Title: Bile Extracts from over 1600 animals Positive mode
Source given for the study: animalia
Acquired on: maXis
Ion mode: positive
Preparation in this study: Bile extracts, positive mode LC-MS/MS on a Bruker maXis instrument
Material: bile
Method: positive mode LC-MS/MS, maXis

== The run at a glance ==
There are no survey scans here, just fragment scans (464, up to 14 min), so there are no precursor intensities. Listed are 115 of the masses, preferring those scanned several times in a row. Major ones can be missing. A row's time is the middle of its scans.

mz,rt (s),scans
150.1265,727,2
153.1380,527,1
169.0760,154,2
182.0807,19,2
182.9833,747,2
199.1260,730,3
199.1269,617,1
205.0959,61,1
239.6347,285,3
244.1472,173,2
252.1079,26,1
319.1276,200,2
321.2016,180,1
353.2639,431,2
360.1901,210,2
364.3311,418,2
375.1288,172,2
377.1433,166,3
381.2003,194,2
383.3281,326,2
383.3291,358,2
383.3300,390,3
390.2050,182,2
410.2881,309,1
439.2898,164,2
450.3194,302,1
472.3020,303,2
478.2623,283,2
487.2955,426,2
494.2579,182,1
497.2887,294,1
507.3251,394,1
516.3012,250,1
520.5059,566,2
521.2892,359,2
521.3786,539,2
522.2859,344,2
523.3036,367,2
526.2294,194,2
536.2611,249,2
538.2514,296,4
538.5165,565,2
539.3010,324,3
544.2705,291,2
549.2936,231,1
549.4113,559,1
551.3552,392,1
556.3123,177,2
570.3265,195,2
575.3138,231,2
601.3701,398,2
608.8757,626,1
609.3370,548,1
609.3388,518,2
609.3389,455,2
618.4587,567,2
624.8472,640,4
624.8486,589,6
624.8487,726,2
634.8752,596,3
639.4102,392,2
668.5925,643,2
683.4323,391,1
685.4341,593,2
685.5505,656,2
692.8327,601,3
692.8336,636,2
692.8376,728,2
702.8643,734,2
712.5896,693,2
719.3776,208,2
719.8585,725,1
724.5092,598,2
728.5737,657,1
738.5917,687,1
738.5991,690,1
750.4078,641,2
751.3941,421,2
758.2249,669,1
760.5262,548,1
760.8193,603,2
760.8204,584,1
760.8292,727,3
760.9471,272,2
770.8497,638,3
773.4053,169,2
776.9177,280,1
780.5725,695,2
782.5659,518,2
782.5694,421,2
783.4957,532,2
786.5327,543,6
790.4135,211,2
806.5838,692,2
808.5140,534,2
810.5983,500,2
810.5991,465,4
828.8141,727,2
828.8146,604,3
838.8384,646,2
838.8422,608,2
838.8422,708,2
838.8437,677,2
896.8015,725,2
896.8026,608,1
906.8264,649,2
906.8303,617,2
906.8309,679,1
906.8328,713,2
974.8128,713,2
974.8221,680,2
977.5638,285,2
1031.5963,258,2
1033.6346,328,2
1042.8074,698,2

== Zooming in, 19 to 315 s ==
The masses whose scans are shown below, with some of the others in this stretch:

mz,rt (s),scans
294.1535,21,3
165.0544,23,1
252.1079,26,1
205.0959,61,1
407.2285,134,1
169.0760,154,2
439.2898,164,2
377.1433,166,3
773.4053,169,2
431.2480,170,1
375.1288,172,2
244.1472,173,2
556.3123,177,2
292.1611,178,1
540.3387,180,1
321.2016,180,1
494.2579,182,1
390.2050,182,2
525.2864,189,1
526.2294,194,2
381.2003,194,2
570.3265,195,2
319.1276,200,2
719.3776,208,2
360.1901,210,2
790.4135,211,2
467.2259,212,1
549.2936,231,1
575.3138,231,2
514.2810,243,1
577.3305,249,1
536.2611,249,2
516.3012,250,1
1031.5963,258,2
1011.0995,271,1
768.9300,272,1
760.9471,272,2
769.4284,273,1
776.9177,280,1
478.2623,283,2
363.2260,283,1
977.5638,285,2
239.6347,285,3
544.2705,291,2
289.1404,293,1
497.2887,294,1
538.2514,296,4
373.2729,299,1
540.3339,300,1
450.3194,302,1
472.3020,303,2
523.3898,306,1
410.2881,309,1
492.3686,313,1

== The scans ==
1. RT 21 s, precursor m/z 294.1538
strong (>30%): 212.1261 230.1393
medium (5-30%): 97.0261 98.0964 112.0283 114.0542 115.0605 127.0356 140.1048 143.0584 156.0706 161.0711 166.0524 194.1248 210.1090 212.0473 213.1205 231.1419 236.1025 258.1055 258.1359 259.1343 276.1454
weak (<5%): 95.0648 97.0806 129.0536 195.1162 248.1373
Fragments: 212.1261 C11H18NO3+, 114.0542 C5H8NO2+, 98.0964 C6H12N+. Likely formula C12H23NO7 ([M+H]+, ion C12H24NO7+).

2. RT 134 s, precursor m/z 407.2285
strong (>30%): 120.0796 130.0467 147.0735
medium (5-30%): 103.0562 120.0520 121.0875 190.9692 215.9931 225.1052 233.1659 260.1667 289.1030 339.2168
Best ion formula, uncertain: C20H31N4O5+. A better scan would help confirm this.

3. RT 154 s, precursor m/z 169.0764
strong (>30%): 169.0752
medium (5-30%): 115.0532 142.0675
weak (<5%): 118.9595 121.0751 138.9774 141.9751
Ion formula C11H9N2+; adduct and structure open. A better scan would help confirm this.

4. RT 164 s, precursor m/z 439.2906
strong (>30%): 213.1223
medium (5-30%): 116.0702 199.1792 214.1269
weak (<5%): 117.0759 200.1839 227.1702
Tentatively CCC(C)C(N)C(=O)NC(CC(C)C)C(=O)N1CCCC1C(=O)N1CCCC1C(=O)O or a related isomer (C22H38N4O5, [M+H]+). Class: Polypeptides.
Candidates for C22H38N4O5 [M+H]+, with the chance of each: 0.15 CCC(C)C(N)C(=O)NC(CC(C)C)C(=O)N1CCCC1C(=O)N1CCCC1C(=O)O | 0.06 CCC(C)C(NC(=O)C(N)CC(C)C)C(=O)N1CCCC1C(=O)N1CCCC1C(=O)O (in silico) | 0.05 CC(C)CC(N)C(=O)NC(CC(C)C)C(=O)N1CCCC1C(=O)N1CCCC1C(=O)O (in silico) | 0.04 CCC(C)C(N)C(=O)NC(C(=O)N1CCCC1C(=O)N1CCCC1C(=O)O)C(C)CC (in silico) | 0.70 none of these

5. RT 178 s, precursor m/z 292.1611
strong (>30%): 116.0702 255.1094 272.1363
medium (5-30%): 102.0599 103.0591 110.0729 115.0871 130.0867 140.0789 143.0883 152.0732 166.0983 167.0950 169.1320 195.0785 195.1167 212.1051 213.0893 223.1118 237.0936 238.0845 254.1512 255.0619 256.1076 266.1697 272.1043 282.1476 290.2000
Low-mass fragments fit 116.0702 C5H10NO2+. No formula scored well. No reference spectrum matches.

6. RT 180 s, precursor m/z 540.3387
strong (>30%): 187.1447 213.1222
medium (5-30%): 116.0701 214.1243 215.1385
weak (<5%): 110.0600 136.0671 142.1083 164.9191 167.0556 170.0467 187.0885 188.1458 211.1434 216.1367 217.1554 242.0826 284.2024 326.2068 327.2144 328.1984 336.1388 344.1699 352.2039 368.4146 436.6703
Best ion formula, uncertain: C26H46N5O7+. A better scan would help confirm this.
Candidates for C26H45N5O7 [M+H]+, with the chance of each: 0.10 CCC(C)C(N)C(=O)N1CCCC1C(=O)N1CCCC1C(=O)NC(CC(C)C)C(=O)NC(C(=O)O)C(C)O | 0.06 CCC(C)C(N)C(=O)N1CCCC1C(=O)N1CCCC1C(=O)NC(C(=O)NC(C(=O)O)C(C)O)C(C)CC (in silico) | 0.84 none of these

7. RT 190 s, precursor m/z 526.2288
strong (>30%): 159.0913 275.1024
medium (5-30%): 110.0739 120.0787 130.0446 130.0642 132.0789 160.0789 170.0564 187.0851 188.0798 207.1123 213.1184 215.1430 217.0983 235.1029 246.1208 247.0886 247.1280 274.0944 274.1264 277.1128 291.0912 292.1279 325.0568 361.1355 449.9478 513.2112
Low-mass fragments fit 159.0913 C10H11N2+, 130.0642 C9H8N+. No formula scored well. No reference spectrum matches.

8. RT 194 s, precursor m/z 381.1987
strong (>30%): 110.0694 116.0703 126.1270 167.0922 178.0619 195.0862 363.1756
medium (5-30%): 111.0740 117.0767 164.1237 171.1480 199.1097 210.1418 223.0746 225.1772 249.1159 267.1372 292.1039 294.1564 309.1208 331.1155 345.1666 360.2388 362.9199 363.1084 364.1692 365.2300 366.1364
Low-mass fragments fit 126.1270 C8H16N+, 116.0703 C5H10NO2+. No formula scored well. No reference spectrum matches.

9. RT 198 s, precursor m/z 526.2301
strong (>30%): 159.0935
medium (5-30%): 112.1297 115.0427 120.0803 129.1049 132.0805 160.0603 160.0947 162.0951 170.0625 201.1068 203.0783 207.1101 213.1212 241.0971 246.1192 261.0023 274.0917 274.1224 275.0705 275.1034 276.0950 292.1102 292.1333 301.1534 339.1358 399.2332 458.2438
Low-mass fragments fit 132.0805 C9H10N+, 120.0803 C8H10N+. No formula scored well. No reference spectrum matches.

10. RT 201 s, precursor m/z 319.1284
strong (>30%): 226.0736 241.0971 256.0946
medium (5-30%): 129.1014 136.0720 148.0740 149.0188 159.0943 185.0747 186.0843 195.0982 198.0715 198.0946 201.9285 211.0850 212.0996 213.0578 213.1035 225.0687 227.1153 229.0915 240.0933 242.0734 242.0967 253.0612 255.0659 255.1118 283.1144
Losses from the precursor: CH2O2 + H2O to 255.1118. Peaks explained: 256.0946 C15H14NO3+, 255.1118 C15H15N2O2+, 241.0971 C14H13N2O2+. Best ion formula, uncertain: C16H19N2O5+.

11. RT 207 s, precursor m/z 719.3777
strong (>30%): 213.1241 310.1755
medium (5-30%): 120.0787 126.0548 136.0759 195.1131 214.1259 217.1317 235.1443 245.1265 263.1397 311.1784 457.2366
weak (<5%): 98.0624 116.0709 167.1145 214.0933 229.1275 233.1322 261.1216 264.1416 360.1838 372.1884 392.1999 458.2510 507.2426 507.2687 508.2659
Low-mass fragments fit 136.0759 C8H10NO+, 126.0548 C6H8NO2+. No formula scored well. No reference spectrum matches.

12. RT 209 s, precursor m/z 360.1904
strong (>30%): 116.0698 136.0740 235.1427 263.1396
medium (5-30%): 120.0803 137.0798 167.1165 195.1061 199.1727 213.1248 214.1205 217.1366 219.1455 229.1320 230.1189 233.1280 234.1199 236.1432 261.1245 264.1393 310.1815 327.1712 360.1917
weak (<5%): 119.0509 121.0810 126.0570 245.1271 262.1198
Low-mass fragments fit 120.0803 C8H10N+, 116.0698 C5H10NO2+. No formula scored well. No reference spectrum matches.

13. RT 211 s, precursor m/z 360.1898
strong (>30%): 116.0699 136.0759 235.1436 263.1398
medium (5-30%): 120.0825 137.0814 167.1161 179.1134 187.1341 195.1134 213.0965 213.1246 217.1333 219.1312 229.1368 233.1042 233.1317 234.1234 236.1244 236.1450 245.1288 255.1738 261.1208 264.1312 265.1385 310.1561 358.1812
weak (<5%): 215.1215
Assigned ions: 235.1436 C13H19N2O2+, 136.0759 C8H10NO+, 116.0699 C5H10NO2+. Best ion formula, uncertain: C19H26N3O4+.

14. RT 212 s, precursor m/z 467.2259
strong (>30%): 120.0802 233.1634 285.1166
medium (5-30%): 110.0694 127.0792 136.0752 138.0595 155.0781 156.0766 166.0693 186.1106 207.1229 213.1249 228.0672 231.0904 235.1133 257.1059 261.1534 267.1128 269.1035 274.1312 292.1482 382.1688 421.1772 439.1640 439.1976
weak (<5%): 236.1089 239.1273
Low-mass fragments fit 136.0752 C8H10NO+, 120.0802 C8H10N+. No formula scored well. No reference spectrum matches.

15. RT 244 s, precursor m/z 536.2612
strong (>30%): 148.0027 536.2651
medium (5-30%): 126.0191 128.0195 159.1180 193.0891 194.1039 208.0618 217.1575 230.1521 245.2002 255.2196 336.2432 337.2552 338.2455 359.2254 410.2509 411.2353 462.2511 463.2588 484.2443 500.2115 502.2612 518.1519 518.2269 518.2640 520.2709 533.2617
Assigned ions: 462.2511 C22H40NO7S+, 337.2552 C21H37OS+, 230.1521 C15H20NO+, 217.1575 C15H21O+, 208.0618 C7H14NO4S+, 193.0891 C8H17O3S+. Best ion formula, uncertain: C26H43NNaO7S+.

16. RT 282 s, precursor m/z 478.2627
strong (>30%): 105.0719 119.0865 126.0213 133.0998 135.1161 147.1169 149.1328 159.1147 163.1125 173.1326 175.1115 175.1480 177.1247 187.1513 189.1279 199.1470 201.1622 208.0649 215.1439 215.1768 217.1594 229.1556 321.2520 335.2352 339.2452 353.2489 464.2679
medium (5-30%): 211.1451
Best ion formula, uncertain: C26H40NO5S+. A better scan would help confirm this.

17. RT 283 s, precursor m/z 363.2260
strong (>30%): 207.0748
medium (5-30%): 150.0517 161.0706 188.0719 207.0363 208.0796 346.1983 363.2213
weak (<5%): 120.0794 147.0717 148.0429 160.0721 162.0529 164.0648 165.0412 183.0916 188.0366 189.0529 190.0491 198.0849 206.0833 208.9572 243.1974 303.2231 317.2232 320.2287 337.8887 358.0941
Fragment formulas: 346.1983 C20H28NO4+, 207.0748 C10H11N2O3+, 190.0491 C10H8NO3+, 161.0706 C9H9N2O+. Likely formula C20H30N2O4 ([M+H]+, ion C20H31N2O4+).

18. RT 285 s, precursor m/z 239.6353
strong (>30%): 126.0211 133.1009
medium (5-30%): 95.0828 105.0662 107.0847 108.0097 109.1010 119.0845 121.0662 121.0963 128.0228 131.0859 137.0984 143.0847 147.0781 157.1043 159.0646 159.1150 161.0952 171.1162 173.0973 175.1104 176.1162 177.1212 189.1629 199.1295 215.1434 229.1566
No formula scored well. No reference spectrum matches.

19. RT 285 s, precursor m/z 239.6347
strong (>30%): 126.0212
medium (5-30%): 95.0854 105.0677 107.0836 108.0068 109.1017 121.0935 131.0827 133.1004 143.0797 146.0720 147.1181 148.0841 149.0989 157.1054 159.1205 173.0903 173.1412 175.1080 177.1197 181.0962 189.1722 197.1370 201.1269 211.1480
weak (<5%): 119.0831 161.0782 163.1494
No formula scored well. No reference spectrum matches.

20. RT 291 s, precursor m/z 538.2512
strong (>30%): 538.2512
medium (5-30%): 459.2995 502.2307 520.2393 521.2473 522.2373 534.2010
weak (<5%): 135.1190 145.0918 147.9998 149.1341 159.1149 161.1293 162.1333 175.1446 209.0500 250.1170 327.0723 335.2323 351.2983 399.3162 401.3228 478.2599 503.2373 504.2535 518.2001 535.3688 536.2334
Losses from the precursor: H2O to 520.2393, 2 H2O to 502.2307. No formula scored well. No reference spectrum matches.

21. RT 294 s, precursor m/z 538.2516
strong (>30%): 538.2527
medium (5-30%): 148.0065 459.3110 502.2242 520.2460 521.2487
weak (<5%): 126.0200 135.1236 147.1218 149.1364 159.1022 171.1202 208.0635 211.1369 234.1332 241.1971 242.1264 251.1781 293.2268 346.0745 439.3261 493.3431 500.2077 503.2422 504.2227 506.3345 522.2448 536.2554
No formula scored well. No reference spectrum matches.

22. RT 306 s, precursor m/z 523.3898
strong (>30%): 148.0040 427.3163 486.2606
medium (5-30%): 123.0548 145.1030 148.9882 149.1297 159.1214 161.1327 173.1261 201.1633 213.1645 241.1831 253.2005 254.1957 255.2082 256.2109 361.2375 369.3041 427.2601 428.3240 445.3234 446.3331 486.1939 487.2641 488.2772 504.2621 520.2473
Low-mass fragments fit 161.1327 C12H17+, 123.0548 C6H7N2O+. No formula scored well. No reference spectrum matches.

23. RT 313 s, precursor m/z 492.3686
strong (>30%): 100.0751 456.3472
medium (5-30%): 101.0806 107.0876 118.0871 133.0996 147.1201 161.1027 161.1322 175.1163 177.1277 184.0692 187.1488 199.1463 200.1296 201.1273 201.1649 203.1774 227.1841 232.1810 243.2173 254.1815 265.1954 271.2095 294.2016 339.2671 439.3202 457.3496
Losses from the precursor: 2 H2O to 456.3472. Peaks explained: 456.3472 C29H46NO3+, 201.1273 C14H17O+, 100.0751 C5H10NO+. Best ion formula, uncertain: C29H50NO5+.

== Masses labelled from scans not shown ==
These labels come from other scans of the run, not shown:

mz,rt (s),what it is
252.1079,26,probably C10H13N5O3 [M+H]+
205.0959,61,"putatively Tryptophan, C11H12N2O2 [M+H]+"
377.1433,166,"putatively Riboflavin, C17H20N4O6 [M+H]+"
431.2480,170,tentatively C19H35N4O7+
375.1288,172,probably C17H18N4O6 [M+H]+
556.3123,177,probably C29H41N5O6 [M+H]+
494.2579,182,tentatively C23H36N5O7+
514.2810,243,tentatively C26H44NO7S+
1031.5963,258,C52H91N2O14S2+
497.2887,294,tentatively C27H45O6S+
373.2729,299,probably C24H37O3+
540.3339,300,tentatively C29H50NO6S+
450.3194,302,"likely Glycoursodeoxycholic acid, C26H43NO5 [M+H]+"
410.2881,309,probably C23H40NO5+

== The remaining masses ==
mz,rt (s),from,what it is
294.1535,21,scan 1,probably C12H23NO7 [M+H]+
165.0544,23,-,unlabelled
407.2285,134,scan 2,tentatively C20H31N4O5+
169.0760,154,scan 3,probably C11H9N2+
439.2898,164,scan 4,"tentatively CCC(C)C(N)C(=O)NC(CC(C)C)C(=O)N1CCCC1C(=O)N1CCCC1C(=O)O or an isomer, C22H38N4O5 [M+H]+"
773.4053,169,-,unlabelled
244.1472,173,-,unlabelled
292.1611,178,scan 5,unlabelled
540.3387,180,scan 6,tentatively C26H46N5O7+
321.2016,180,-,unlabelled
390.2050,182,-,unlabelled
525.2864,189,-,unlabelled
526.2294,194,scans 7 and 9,unlabelled
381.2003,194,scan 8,unlabelled
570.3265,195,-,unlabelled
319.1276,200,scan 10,tentatively C16H19N2O5+
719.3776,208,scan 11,unlabelled
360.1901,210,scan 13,tentatively C19H26N3O4+
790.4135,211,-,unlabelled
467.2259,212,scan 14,unlabelled
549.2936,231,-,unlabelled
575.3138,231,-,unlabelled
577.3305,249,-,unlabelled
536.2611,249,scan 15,tentatively C26H43NNaO7S+
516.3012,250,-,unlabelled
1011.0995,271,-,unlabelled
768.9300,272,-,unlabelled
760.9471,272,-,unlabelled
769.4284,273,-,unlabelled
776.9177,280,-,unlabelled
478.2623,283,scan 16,tentatively C26H40NO5S+
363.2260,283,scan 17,probably C20H30N2O4 [M+H]+
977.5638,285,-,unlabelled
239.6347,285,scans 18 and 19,unlabelled
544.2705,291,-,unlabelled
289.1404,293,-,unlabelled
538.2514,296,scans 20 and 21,unlabelled
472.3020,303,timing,probably [M+Na]+ of the molecule that gives 450.3194 (likely Glycoursodeoxycholic acid)
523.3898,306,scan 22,unlabelled
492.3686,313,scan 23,tentatively C29H50NO5+

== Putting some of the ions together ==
- At 302 s, 2 masses probably come from one molecule, likely Glycoursodeoxycholic acid (C26H43NO5): 450.3194 [M+H]+ and 472.3020 [M+Na]+.